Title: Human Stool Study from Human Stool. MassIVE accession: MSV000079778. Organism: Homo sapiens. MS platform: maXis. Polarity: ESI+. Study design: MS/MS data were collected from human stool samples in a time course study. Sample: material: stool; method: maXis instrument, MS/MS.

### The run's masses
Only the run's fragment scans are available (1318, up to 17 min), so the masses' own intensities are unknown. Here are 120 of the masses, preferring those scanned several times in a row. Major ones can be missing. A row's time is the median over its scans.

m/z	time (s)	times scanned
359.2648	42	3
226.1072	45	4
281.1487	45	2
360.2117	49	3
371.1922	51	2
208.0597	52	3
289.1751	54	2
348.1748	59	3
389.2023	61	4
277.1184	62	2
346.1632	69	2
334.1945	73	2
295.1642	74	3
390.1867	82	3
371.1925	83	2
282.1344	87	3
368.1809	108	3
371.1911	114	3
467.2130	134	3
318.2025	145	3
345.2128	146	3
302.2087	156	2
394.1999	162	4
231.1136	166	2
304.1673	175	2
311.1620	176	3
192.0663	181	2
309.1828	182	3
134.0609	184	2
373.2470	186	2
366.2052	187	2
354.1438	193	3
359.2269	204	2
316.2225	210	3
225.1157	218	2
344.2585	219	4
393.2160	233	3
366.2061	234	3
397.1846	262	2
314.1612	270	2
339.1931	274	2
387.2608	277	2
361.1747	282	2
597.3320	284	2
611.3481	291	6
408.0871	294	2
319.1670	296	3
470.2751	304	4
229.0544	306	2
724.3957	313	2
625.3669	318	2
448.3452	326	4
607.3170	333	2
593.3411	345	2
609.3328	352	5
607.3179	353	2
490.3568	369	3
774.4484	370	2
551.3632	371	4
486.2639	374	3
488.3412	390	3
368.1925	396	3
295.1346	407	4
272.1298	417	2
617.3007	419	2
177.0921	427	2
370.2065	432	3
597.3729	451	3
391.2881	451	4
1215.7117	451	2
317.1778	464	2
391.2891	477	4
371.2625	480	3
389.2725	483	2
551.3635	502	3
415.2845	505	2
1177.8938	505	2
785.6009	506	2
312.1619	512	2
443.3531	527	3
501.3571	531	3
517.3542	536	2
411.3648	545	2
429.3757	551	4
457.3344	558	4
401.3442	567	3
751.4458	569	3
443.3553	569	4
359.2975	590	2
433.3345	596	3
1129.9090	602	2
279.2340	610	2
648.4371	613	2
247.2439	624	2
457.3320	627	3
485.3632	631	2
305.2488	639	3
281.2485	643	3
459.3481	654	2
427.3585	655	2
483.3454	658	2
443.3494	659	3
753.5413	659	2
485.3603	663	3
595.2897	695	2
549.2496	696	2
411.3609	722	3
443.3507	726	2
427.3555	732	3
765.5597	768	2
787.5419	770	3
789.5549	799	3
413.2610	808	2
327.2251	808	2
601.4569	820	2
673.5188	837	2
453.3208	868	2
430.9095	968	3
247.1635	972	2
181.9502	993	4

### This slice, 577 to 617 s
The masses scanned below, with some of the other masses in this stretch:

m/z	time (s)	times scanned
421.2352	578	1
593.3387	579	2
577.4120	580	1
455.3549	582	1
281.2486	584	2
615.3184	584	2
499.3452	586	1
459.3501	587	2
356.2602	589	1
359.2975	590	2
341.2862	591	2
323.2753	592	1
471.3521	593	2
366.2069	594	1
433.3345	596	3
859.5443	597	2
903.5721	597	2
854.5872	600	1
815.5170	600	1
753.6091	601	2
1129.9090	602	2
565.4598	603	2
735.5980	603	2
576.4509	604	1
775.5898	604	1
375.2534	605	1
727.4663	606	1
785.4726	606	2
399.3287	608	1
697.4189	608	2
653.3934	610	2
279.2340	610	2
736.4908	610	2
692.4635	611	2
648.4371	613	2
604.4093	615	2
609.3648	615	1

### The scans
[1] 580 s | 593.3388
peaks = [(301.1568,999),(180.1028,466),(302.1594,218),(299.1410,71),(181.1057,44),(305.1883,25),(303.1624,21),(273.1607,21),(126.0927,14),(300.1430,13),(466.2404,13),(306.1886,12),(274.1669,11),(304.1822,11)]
Composition C33H45N4O6+; not identified further. Estimated probability 1.00.
Annotated peaks: 180.1028 C10H14NO2+; 299.1410 C17H19N2O3+; 301.1568 C17H21N2O3+

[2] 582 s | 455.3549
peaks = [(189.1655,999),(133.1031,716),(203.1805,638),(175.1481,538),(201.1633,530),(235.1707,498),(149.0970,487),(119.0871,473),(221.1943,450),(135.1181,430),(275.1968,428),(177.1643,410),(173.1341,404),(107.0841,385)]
C30H47O3+; most likely C30H46O3 as [M+H]+. No structure assigned.

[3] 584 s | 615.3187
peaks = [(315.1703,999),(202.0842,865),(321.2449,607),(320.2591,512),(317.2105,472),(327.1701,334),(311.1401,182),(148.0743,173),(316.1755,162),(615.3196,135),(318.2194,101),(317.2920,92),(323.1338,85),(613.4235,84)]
Ion formula probably C33H44N4NaO6+. This ion alone may not settle the call. Estimated probability 0.62.
Annotated peaks: 148.0743 C7H11NNaO+; 321.2449 C20H33O3+; 323.1338 C12H20N4NaO5+; 615.3196 precursor

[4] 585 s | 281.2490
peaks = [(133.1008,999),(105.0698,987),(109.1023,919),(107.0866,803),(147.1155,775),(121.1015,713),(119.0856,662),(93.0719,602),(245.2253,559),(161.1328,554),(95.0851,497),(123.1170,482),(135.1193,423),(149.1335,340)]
Composition C18H33O2+; not identified further.

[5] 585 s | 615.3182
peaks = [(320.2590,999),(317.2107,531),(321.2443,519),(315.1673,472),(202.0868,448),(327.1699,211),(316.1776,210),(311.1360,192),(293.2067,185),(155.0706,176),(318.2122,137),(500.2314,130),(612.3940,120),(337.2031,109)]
Ion formula probably C33H44N4NaO6+. A better scan would help confirm this. Estimated probability 0.72.
Annotated peaks: 155.0706 C8H11O3+; 202.0868 C12H12NO2+; 293.2067 C13H29N2O5+; 316.1776 C15H26NO6+; 321.2443 C20H33O3+

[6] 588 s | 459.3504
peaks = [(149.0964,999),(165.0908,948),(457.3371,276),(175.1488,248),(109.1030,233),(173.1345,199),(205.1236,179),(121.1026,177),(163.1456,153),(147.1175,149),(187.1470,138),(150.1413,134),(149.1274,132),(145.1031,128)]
Ion formula probably C29H47O4+. Estimated probability 0.87.
Annotated peaks: 121.1026 C9H13+; 147.1175 C11H15+; 149.0964 C10H13O+; 165.0908 C10H13O2+; 175.1488 C13H19+; 205.1236 C13H17O2+

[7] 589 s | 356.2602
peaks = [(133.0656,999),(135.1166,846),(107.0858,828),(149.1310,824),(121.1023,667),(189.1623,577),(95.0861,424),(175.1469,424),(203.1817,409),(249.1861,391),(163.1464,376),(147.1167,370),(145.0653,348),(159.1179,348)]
Ion formula probably C23H34NO2+. A better scan would help confirm this.

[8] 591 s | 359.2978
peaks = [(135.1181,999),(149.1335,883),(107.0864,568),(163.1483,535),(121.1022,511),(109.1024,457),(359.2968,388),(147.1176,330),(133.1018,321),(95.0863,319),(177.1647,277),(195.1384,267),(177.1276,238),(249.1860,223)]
Level 2: Lithocholic acid | C24H40O3 | [M+H-H2O]+ | CC(CCC(=O)O)C1CCC2C3CCC4CC(O)CCC4(C)C3CCC12C.
Annotated peaks: 95.0863 C7H11+; 107.0864 C8H11+; 109.1024 C8H13+; 121.1022 C9H13+; 133.1018 C10H13+; 135.1181 C10H15+; 147.1176 C11H15+; 149.1335 C11H17+; 163.1483 C12H19+; 177.1276 C12H17O+; 177.1647 C13H21+; 195.1384 C12H19O2+; 249.1860 C16H25O2+; 359.2968 precursor

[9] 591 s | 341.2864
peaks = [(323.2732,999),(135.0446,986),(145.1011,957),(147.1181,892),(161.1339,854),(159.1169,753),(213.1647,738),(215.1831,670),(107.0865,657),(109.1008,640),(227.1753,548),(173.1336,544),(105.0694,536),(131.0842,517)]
Composition C24H37O+; not identified further. Estimated probability 0.92.
Annotated peaks: 105.0694 C8H9+; 107.0865 C8H11+; 109.1008 C8H13+; 145.1011 C11H13+; 147.1181 C11H15+; 159.1169 C12H15+; 161.1339 C12H17+; 173.1336 C13H17+; 213.1647 C16H21+; 323.2732 C24H35+ loss of H2O
Structure candidates for C24H40O3 [M+H-2H2O]+, most likely first: CC(CCCO)C1CCC2C3CCC4CC(O)CCC4(C)C3CC(=O)C12C: 0.05; CC(CCC=O)C1CCC2C3C(O)CC4CCCCC4(C)C3CC(O)C12C: 0.05; none of these: 0.90

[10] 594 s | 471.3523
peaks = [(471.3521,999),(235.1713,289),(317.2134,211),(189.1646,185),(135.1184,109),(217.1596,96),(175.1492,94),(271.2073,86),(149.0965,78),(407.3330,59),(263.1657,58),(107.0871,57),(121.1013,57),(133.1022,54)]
[M+H]+ of C30H46O4, probably enoxolone, CC1(C(=O)O)CCC2(C)CCC3(C)C(=CC(=O)C4C5(C)CCC(O)C(C)(C)C5CCC43C)C2C1. Estimated probability 0.86.
Annotated peaks: 121.1013 C9H13+; 133.1022 C10H13+; 135.1184 C10H15+; 149.0965 C10H13O+; 175.1492 C13H19+; 189.1646 C14H21+; 217.1596 C15H21O+; 235.1713 C15H23O2+; 263.1657 C16H23O3+; 271.2073 C19H27O+; 317.2134 C20H29O3+; 407.3330 C29H43O+ loss of CH2O2 + H2O; 471.3521 precursor
Structure candidates for C30H46O4 [M+H]+, most likely first: enoxolone, CC1(C(=O)O)CCC2(C)CCC3(C)C(=CC(=O)C4C5(C)CCC(O)C(C)(C)C5CCC43C)C2C1: 0.86; none of these: 0.14

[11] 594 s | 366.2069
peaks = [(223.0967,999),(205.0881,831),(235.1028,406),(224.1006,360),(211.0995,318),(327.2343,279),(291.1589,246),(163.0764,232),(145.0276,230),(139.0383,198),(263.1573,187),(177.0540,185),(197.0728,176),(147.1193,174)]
[M+Na]+ of C21H29NO3; best candidate, uncertain: Piperolein B, O=C(CCCCCCC=Cc1ccc2c(c1)OCO2)N1CCCCC1. Estimated probability 0.68. Likely class: Benzodioxoles. This ion alone may not settle the call.
Annotated peaks: 145.0276 C7H6NaO2+; 163.0764 C10H11O2+; 177.0540 C8H10NaO3+; 205.0881 C12H13O3+; 211.0995 C14H13NO+•; 223.0967 C13H14NNaO+•; 291.1589 C18H22NNaO+•

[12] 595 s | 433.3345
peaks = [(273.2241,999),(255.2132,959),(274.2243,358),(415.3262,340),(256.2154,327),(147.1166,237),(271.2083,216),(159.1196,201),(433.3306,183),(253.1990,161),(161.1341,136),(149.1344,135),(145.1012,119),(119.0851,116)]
C27H45O4+; most likely C27H44O4 as [M+H]+. No structure assigned. Estimated probability 0.94.
Annotated peaks: 119.0851 C9H11+; 145.1012 C11H13+; 147.1166 C11H15+; 161.1341 C12H17+; 255.2132 C19H27+; 271.2083 C19H27O+; 273.2241 C19H29O+; 433.3306 precursor

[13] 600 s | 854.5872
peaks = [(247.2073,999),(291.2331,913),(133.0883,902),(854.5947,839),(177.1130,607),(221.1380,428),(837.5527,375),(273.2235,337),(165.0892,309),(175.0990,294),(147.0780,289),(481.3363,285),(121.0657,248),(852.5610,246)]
Low-mass fragments fit 121.0657 C8H9O+.

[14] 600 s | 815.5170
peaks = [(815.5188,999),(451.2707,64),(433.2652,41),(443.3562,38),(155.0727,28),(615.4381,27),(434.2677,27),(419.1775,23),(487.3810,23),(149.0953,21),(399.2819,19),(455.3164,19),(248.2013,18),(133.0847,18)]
Not annotated.

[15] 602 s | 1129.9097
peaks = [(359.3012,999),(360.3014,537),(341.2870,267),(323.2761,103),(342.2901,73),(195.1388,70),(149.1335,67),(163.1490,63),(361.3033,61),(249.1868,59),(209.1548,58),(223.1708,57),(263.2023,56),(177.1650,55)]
Low-mass fragments fit 163.1490 C12H19+, 149.1335 C11H17+.

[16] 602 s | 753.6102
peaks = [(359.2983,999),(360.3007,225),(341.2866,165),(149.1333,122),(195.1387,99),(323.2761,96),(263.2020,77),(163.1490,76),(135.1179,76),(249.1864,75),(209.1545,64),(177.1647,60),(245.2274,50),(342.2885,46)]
Composition C48H81O6+; not identified further. Estimated probability 1.00.
Annotated peaks: 135.1179 C10H15+; 149.1333 C11H17+; 163.1490 C12H19+; 177.1647 C13H21+; 195.1387 C12H19O2+; 209.1545 C13H21O2+; 245.2274 C18H29+; 249.1864 C16H25O2+; 263.2020 C17H27O2+; 323.2761 C24H35+; 341.2866 C24H37O+; 359.2983 C24H39O2+

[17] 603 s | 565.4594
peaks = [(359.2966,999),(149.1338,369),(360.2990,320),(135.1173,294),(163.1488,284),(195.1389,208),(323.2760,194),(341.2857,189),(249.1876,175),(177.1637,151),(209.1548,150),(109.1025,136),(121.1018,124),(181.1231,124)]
Low-mass fragments fit 163.1488 C12H19+, 149.1338 C11H17+, 135.1173 C10H15+, 121.1018 C9H13+, 109.1025 C8H13+. Tentative formulas, best first: C33H61N2O5+, score 0.18.

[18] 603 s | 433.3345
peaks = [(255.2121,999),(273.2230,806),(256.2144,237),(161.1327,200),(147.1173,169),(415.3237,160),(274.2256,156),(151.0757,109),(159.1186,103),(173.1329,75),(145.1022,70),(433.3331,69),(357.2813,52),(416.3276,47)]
[M+H]+ of C27H44O4; a weak lead is Barbourgenin, CC1C2C(CC3C4CCC5CC(O)CCC5(C)C4CCC32C)OC12CCC(CO)CO2 or something close to it. Estimated probability 0.50.
Annotated peaks: 145.1022 C11H13+; 147.1173 C11H15+; 151.0757 C9H11O2+; 161.1327 C12H17+; 173.1329 C13H17+; 255.2121 C19H27+; 273.2230 C19H29O+; 357.2813 C24H37O2+ loss of C3H8O2; 415.3237 C27H43O3+ loss of H2O; 433.3331 precursor

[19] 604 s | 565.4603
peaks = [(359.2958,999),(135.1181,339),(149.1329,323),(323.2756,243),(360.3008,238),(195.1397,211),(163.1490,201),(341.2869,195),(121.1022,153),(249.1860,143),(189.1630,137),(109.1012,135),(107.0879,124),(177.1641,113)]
Low-mass fragments fit 163.1490 C12H19+, 149.1329 C11H17+, 135.1181 C10H15+, 121.1022 C9H13+, 109.1012 C8H13+.

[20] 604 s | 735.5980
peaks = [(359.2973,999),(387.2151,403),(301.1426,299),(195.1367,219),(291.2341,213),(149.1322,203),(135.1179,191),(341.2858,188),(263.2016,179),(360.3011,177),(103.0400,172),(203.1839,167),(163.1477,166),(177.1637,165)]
Ion formula probably C48H79O5+. Estimated probability 0.64.
Annotated peaks: 103.0400 C4H7O3+; 135.1179 C10H15+; 149.1322 C11H17+; 177.1637 C13H21+; 263.2016 C17H27O2+; 291.2341 C19H31O2+; 341.2858 C24H37O+; 359.2973 C24H39O2+

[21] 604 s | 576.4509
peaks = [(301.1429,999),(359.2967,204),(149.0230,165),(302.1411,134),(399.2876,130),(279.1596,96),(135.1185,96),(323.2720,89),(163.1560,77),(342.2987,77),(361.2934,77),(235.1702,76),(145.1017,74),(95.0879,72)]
Low-mass fragments fit 163.1560 C6H19N4O+, 145.1017 C11H13+, 135.1185 C10H15+.

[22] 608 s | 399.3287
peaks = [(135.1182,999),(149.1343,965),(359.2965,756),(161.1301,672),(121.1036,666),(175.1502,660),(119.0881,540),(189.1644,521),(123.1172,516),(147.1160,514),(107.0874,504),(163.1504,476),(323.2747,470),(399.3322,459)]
Ion formula probably C27H43O2+. A better scan would help confirm this.

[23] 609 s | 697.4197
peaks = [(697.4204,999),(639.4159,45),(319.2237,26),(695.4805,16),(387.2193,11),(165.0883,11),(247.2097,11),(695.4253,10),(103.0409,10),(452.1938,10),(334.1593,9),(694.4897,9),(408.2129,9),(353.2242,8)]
Composition C35H62NaO12+; not identified further. This ion alone may not settle the call.

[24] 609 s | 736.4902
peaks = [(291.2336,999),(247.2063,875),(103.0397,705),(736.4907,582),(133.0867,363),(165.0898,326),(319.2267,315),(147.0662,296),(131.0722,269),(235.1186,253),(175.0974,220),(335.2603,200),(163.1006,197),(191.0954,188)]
Ion formula probably C37H70NO13+. Estimated probability 0.65.
Annotated peaks: 103.0397 C4H7O3+; 133.0867 C6H13O3+; 147.0662 C6H11O4+; 163.1006 C10H13NO+•; 175.0974 C8H15O4+; 191.0954 C11H13NO2+•; 235.1186 C10H19O6+; 247.2063 C17H27O+; 291.2336 C19H31O2+; 319.2267 C20H31O3+; 335.2603 C21H35O3+; 736.4907 precursor

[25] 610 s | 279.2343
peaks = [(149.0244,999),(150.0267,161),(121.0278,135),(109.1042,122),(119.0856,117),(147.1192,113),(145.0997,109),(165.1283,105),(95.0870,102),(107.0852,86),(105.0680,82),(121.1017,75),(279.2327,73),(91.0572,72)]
Ion formula probably C18H31O2+. Much of the strong signal is not assigned to this ion.

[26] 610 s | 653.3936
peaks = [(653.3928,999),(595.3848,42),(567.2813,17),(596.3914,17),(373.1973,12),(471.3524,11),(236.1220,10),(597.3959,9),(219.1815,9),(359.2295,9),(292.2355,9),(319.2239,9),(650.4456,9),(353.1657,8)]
C33H58NaO11+; most likely C33H58O11 as [M+Na]+. No structure assigned. This ion alone may not settle the call. Estimated probability 0.91.
Annotated peaks: 236.1220 C17H16O+•; 319.2239 C18H32NaO3+; 567.2813 C27H44NaO11+ loss of C6H14; 597.3959 C31H58NaO9+ loss of C2O2; 653.3928 precursor

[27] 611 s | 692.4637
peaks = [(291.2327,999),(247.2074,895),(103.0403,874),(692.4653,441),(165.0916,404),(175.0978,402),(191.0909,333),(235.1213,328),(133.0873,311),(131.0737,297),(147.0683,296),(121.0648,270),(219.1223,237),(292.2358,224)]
Composition C35H66NO12+; not identified further. Estimated probability 0.99.
Annotated peaks: 103.0403 C4H7O3+; 121.0648 C8H9O+; 133.0873 C6H13O3+; 165.0916 C10H13O2+; 175.0978 C8H15O4+; 219.1223 C10H19O5+; 235.1213 C13H17NO3+•; 247.2074 C17H27O+; 291.2327 C19H31O2+; 692.4653 precursor

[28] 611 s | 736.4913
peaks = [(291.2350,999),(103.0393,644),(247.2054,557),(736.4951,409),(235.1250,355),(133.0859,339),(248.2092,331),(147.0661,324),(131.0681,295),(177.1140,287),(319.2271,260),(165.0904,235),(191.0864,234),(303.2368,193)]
Ion formula probably C37H70NO13+. Estimated probability 0.53.
Annotated peaks: 103.0393 C4H7O3+; 133.0859 C6H13O3+; 147.0661 C6H11O4+; 177.1140 C8H17O4+; 191.0864 C15H11+; 247.2054 C17H27O+; 291.2350 C19H31O2+; 319.2271 C20H31O3+; 736.4951 precursor

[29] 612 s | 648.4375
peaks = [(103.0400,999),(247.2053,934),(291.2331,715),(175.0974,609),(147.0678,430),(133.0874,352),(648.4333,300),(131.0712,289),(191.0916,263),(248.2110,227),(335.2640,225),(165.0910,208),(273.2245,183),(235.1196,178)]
Elutes with scan 26, and the two masses fit one molecule, C33H58O11, as [M+Na]+ there and [M+NH4]+ here. The ion is then C33H62NO11+.
Annotated peaks: 103.0400 C4H7O3+; 131.0712 C6H11O3+; 133.0874 C6H13O3+; 165.0910 C10H13O2+; 175.0974 C8H15O4+; 191.0916 C8H15O5+; 235.1196 C10H19O6+; 247.2053 C17H27O+; 291.2331 C19H31O2+; 335.2640 C24H33N+•; 648.4333 precursor

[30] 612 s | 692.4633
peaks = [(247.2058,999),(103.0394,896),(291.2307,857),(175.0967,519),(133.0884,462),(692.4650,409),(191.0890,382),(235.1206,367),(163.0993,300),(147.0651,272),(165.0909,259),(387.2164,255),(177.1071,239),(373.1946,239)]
Ion formula probably C35H66NO12+. Estimated probability 0.55.
Annotated peaks: 103.0394 C4H7O3+; 133.0884 C9H11N+•; 147.0651 C6H11O4+; 163.0993 C10H13NO+•; 165.0909 C10H13O2+; 175.0967 C8H15O4+; 235.1206 C13H17NO3+•; 247.2058 C17H27O+; 373.1946 C29H25+; 692.4650 precursor

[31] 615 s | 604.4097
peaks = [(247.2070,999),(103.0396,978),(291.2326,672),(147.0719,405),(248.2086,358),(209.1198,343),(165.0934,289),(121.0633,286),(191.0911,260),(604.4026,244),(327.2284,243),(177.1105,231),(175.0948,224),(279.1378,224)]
Ion formula probably C31H58NO10+.

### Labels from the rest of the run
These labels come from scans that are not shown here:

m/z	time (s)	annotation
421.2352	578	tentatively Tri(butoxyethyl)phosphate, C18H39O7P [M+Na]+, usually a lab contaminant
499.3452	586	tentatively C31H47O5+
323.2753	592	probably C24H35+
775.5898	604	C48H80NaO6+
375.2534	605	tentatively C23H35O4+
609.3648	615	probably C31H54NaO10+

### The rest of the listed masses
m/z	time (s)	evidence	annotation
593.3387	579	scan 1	C33H45N4O6+
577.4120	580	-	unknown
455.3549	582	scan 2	probably C30H46O3 [M+H]+
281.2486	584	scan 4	probably C18H33O2+
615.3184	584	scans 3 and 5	tentatively C33H44N4NaO6+
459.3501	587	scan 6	tentatively C29H47O4+
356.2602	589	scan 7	tentatively C23H34NO2+
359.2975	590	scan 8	putatively Lithocholic acid, C24H40O3 [M+H-H2O]+
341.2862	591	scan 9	C24H37O+
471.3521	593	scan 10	likely enoxolone, C30H46O4 [M+H]+
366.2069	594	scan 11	tentatively Piperolein B, C21H29NO3 [M+Na]+
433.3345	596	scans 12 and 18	tentatively Barbourgenin or an isomer, C27H44O4 [M+H]+
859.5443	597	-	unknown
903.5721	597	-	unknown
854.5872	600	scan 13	unknown
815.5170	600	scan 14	unknown
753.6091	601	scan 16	C48H81O6+
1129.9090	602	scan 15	unknown
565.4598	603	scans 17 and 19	unknown
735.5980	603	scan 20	tentatively C48H79O5+
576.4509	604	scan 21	unknown
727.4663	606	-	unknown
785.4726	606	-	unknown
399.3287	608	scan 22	tentatively C27H43O2+
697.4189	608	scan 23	probably C35H62NaO12+
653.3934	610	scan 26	probably C33H58O11 [M+Na]+
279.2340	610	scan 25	tentatively C18H31O2+ (the spectrum may be mixed)
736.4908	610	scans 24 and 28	tentatively C37H70NO13+
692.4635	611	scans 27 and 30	C35H66NO12+
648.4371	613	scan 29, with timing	probably [M+NH4]+ of the molecule that gives 653.3934 (C33H58O11)
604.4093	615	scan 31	tentatively C31H58NO10+

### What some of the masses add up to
- At 610 s, 2 masses probably come from one molecule, C33H58O11: 653.3934 [M+Na]+ and 648.4371 [M+NH4]+.